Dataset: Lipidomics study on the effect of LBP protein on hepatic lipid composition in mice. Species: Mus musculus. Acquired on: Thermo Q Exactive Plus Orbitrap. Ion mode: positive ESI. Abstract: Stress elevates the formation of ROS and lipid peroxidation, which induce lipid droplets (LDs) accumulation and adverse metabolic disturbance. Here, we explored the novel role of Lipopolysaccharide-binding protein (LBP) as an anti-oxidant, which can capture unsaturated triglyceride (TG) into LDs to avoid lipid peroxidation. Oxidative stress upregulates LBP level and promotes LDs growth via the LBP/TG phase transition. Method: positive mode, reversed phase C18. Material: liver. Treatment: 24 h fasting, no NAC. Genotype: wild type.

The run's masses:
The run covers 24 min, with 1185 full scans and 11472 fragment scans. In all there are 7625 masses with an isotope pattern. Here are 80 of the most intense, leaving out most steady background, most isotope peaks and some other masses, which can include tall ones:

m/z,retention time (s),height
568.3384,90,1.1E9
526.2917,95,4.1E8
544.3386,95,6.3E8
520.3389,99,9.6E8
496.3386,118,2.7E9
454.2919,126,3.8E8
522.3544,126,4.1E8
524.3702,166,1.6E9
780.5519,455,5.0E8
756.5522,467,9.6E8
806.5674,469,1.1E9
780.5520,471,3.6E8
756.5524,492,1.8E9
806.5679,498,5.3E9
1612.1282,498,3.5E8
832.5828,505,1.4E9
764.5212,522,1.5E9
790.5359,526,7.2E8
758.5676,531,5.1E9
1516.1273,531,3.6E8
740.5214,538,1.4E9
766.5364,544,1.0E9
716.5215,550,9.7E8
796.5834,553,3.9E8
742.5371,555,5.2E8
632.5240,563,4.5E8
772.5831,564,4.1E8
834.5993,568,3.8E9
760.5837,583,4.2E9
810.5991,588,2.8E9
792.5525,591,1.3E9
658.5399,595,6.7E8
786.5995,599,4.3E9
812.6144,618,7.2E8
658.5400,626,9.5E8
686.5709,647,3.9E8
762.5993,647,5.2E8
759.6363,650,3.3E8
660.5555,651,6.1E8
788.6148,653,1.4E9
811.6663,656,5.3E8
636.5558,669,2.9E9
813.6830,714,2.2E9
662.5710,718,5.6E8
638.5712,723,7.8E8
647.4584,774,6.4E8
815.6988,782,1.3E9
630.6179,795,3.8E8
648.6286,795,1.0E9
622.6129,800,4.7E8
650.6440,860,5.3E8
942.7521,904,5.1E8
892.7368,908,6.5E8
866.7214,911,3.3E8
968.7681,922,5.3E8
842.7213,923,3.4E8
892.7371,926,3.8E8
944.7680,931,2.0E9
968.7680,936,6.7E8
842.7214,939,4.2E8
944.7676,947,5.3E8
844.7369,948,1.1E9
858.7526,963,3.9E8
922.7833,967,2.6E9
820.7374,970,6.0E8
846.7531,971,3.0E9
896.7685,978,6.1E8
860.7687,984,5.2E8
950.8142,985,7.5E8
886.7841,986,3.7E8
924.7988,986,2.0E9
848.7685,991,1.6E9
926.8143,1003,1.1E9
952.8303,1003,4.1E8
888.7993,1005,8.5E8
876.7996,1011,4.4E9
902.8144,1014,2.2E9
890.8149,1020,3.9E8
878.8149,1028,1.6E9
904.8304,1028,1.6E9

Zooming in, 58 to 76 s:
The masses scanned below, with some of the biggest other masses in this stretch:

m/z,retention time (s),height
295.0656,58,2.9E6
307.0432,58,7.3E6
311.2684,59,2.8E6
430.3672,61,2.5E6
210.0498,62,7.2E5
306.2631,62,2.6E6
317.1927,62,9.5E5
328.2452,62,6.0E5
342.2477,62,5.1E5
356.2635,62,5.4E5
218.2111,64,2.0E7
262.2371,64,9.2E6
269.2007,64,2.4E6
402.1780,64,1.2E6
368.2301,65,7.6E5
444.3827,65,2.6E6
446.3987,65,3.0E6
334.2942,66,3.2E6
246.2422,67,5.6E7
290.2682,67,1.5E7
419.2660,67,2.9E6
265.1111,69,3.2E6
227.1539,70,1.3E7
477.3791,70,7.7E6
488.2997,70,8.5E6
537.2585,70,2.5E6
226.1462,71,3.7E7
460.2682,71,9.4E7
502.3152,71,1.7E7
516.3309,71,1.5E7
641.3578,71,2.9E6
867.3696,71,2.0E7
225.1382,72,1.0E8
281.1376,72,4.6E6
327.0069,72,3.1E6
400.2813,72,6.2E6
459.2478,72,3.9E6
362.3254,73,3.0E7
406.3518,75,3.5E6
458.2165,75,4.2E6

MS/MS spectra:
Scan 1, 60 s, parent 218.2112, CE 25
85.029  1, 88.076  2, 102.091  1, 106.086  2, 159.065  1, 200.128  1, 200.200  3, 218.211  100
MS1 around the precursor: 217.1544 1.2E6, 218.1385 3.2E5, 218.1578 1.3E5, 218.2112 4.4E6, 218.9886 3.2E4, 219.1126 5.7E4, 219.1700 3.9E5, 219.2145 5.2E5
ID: Composition C12H28NO2+; not identified further.
Peak assignments:
- m/z 200.200 C12H26NO+ (loss of H2O)
- m/z 218.211 C12H28NO2+ (precursor)

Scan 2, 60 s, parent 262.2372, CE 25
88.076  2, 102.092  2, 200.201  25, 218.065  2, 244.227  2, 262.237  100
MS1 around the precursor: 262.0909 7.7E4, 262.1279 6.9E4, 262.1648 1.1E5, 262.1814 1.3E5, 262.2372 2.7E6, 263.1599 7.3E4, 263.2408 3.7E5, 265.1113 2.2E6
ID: Ion C14H32NO3+, likely [M+H]+ of C14H31NO3; structure open.
Possible structures for C14H31NO3 [M+H]+ (probability):
- 0.49 2-[2-(2-hydroxyethoxy)ethyl-octylamino]ethanol, CCCCCCCCN(CCO)CCOCCO
- 0.51 something else
Peak assignments:
- m/z 88.076 C4H10NO+
- m/z 102.092 C5H12NO+
- m/z 200.201 C12H26NO+ (loss of C2H6O2)
- m/z 244.227 C14H30NO2+ (loss of H2O)
- m/z 262.237 C14H32NO3+ (precursor)

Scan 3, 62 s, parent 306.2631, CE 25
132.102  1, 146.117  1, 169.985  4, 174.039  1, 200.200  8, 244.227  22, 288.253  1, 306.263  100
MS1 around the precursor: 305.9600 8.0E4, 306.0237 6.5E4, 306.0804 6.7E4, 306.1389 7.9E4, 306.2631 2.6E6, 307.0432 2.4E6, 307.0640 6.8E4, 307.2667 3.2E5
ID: Tentatively 2-[2-[2-(2-hydroxyethoxy)ethyl-octylamino]ethoxy]ethanol, CCCCCCCCN(CCOCCO)CCOCCO (C16H35NO4, [M+H]+).
Possible structures for C16H35NO4 [M+H]+ (probability):
- 0.65 2-[2-[2-(2-hydroxyethoxy)ethyl-octylamino]ethoxy]ethanol, CCCCCCCCN(CCOCCO)CCOCCO
- 0.35 something else
Peak assignments:
- m/z 200.200 C12H26NO+
- m/z 244.227 C14H30NO2+ (loss of C2H6O2)
- m/z 288.253 C16H34NO3+ (loss of H2O)
- m/z 306.263 C16H36NO4+ (precursor)

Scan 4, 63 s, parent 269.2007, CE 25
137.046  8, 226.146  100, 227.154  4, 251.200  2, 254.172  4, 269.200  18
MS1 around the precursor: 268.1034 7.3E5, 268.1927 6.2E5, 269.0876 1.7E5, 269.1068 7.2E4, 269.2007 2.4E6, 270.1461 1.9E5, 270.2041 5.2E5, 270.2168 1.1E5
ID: Tentatively N-propan-2-yl-4-[4-(propan-2-ylamino)phenyl]aniline, CC(C)Nc1ccc(-c2ccc(NC(C)C)cc2)cc1 (C18H24N2, [M+H]+).
Possible structures for C18H24N2 [M+H]+ (probability):
- 0.57 N-propan-2-yl-4-[4-(propan-2-ylamino)phenyl]aniline, CC(C)Nc1ccc(-c2ccc(NC(C)C)cc2)cc1
- 0.43 something else
Peak assignments:
- m/z 226.146 C15H18N2+•
- m/z 269.200 C18H25N2+ (precursor)

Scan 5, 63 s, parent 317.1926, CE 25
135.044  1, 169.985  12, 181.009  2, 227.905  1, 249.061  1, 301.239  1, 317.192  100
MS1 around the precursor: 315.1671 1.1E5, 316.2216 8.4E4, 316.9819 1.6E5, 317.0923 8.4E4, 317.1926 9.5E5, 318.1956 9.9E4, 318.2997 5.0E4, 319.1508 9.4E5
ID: Formula candidates: C14H30NaO6+, score 0.09.

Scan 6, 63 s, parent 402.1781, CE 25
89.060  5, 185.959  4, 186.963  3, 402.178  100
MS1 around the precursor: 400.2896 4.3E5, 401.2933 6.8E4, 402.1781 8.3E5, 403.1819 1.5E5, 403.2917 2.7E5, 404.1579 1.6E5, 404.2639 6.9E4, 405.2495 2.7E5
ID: Composition C19H29KN3O4+; not identified further. This ion alone may not settle the call.

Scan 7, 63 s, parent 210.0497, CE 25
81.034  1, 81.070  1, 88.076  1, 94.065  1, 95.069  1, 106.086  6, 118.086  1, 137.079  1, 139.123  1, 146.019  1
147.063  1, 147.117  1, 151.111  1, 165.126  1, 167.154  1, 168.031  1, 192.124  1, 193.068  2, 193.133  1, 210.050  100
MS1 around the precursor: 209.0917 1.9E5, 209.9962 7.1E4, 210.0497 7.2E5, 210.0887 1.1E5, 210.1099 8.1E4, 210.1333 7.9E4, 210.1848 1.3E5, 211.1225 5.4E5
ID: By mass alone: 81.034 C5H5O+.

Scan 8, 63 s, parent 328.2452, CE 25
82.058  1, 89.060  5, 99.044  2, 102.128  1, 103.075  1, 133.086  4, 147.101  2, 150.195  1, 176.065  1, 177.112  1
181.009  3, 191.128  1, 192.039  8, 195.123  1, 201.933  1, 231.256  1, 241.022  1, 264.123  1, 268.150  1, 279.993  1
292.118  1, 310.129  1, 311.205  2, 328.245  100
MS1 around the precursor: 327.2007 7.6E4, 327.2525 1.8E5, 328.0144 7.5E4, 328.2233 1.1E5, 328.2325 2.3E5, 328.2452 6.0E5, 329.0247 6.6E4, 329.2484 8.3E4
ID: Elutes with scan 3, and together they fit one molecule, C16H35NO4, as [M+H]+ there and [M+Na]+ here. So this ion is probably C16H35NNaO4+.

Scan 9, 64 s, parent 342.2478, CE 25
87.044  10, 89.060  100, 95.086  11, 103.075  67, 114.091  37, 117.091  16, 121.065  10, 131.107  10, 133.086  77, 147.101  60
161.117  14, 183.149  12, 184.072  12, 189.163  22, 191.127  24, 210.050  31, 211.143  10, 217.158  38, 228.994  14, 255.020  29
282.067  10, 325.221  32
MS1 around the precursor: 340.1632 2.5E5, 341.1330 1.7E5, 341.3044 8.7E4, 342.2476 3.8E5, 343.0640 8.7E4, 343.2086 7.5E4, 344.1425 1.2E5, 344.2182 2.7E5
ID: By mass alone: 133.086 C6H13O3+, 131.107 C7H15O2+, 103.075 C5H11O2+, 95.086 C7H11+, 89.060 C4H9O2+, 87.044 C4H7O2+. Commonly read as 133.086 (polyethylene glycol unit), 89.060 (polyethylene glycol unit), though other structures fit.

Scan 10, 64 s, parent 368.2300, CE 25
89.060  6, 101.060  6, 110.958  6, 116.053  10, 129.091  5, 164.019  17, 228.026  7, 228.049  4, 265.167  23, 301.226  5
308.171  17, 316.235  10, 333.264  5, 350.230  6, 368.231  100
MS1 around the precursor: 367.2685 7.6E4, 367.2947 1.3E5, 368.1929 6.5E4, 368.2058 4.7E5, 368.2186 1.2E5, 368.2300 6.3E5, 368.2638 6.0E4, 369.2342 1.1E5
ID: By mass alone: 129.091 C7H13O2+, 101.060 C5H9O2+, 89.060 C4H9O2+. Commonly read as 89.060 (polyethylene glycol unit), though other structures fit. The spectrum may be mixed.

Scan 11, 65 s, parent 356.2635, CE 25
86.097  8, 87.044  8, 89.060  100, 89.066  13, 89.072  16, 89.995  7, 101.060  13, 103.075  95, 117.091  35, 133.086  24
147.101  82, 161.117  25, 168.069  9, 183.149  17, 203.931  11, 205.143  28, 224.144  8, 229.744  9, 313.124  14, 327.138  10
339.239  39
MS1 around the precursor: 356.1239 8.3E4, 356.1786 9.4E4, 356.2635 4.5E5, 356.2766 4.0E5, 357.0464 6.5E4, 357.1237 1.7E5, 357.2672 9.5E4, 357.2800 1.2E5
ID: Ion C16H38NO7+, likely [M+NH4]+ of C16H34O7; structure open. Class: Organooxygen compounds.
Possible structures for C16H34O7 [M+NH4]+ (probability):
- 0.07 OCCCOCCCOCCCOCCCOCCOCCO (in silico)
- 0.04 CC(O)COC(C)COC(C)COC(C)COCCOCCO
- 0.89 something else
Peak assignments:
- m/z 87.044 C4H7O2+
- m/z 89.060 C4H9O2+
- m/z 101.060 C5H9O2+
- m/z 103.075 C5H11O2+
- m/z 117.091 C6H13O2+
- m/z 133.086 C6H13O3+
- m/z 147.101 C7H15O3+
- m/z 161.117 C8H17O3+
- m/z 339.239 C16H35O7+ (loss of NH3)

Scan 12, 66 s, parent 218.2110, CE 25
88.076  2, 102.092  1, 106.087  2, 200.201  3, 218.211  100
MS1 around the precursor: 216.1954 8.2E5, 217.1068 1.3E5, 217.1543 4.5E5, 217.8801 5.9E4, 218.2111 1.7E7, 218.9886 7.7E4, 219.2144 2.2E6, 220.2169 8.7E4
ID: Composition C12H28NO2+; not identified further.
Peak assignments:
- m/z 200.201 C12H26NO+ (loss of H2O)
- m/z 218.211 C12H28NO2+ (precursor)

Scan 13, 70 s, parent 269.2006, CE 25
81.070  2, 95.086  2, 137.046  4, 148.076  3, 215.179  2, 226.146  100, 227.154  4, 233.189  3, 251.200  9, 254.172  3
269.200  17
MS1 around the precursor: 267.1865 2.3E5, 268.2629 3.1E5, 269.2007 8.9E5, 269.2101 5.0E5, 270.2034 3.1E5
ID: Tentatively N-propan-2-yl-4-[4-(propan-2-ylamino)phenyl]aniline, CC(C)Nc1ccc(-c2ccc(NC(C)C)cc2)cc1 (C18H24N2, [M+H]+).
Possible structures for C18H24N2 [M+H]+ (probability):
- 0.57 N-propan-2-yl-4-[4-(propan-2-ylamino)phenyl]aniline, CC(C)Nc1ccc(-c2ccc(NC(C)C)cc2)cc1
- 0.43 something else
Peak assignments:
- m/z 226.146 C15H18N2+•
- m/z 269.200 C18H25N2+ (precursor)

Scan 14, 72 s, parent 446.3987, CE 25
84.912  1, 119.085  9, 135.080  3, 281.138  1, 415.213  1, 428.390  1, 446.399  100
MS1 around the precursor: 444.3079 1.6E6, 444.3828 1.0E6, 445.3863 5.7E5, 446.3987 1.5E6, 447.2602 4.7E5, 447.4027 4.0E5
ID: Best formula C29H51NO2 as [M+H]+; not identified further.
Peak assignments:
- m/z 119.085 C9H11+
- m/z 135.080 C9H11O+
- m/z 428.390 C29H50NO+ (loss of H2O)
- m/z 446.399 C29H52NO2+ (precursor)

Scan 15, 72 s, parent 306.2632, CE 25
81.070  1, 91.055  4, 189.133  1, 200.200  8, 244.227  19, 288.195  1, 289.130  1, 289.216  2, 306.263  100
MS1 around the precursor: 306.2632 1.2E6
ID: Tentatively 2-[2-[2-(2-hydroxyethoxy)ethyl-octylamino]ethoxy]ethanol, CCCCCCCCN(CCOCCO)CCOCCO (C16H35NO4, [M+H]+).
Possible structures for C16H35NO4 [M+H]+ (probability):
- 0.63 2-[2-[2-(2-hydroxyethoxy)ethyl-octylamino]ethoxy]ethanol, CCCCCCCCN(CCOCCO)CCOCCO
- 0.37 something else
Peak assignments:
- m/z 91.055 C7H7+
- m/z 244.227 C14H30NO2+ (loss of C2H6O2)
- m/z 306.263 C16H36NO4+ (precursor)

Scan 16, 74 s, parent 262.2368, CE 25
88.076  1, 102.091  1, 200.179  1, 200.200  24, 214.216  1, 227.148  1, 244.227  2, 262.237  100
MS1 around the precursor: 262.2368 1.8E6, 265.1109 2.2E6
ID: Tentatively 2-[2-(2-hydroxyethoxy)ethyl-octylamino]ethanol, CCCCCCCCN(CCO)CCOCCO (C14H31NO3, [M+H]+). This scan alone may not settle the call.
Possible structures for C14H31NO3 [M+H]+ (probability):
- 0.62 2-[2-(2-hydroxyethoxy)ethyl-octylamino]ethanol, CCCCCCCCN(CCO)CCOCCO
- 0.38 something else
Peak assignments:
- m/z 88.076 C4H10NO+
- m/z 102.091 C5H12NO+
- m/z 200.200 C12H26NO+ (loss of C2H6O2)
- m/z 244.227 C14H30NO2+ (loss of H2O)
- m/z 262.237 C14H32NO3+ (precursor)

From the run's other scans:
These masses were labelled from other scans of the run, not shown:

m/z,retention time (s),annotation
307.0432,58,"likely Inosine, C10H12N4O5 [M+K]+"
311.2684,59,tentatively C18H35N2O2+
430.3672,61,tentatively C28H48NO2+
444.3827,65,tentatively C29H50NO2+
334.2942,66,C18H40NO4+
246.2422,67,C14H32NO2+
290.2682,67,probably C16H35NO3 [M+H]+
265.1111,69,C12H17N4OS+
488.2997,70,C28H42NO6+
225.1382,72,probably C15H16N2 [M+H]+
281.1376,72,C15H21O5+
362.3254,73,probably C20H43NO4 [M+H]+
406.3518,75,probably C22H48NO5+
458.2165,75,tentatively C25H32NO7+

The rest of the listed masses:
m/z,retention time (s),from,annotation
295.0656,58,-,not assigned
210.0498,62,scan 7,not assigned
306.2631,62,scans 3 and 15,"tentatively 2-[2-[2-(2-hydroxyethoxy)ethyl-octylamino]ethoxy]ethanol, C16H35NO4 [M+H]+, usually a lab contaminant"
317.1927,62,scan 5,not assigned
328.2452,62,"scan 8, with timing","probably [M+Na]+ of the molecule that gives 306.2631 (C16H35NO4), usually a lab contaminant"
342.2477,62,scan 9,not assigned
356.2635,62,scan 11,probably C16H34O7 [M+NH4]+
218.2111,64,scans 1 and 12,C12H28NO2+
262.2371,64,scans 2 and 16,"tentatively 2-[2-(2-hydroxyethoxy)ethyl-octylamino]ethanol, C14H31NO3 [M+H]+, usually a lab contaminant"
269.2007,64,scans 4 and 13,"tentatively N-propan-2-yl-4-[4-(propan-2-ylamino)phenyl]aniline, C18H24N2 [M+H]+"
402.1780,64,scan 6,probably C19H29KN3O4+
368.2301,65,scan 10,not assigned
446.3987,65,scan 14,probably C29H51NO2 [M+H]+
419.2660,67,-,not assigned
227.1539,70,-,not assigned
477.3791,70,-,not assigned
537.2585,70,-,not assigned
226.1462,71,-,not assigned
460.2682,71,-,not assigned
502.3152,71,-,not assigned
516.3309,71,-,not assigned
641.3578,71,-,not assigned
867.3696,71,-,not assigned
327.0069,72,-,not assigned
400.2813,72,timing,probably [M+K]+ of the molecule that gives 362.3254 (C20H43NO4)
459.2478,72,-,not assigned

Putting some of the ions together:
- At 62 s, 2 masses probably come from one molecule, tentatively 2-[2-[2-(2-hydroxyethoxy)ethyl-octylamino]ethoxy]ethanol (C16H35NO4), usually a lab contaminant: 306.2631 [M+H]+ and 328.2452 [M+Na]+.
- At 73 s, 2 masses probably come from one molecule, C20H43NO4: 362.3254 [M+H]+ and 400.2813 [M+K]+.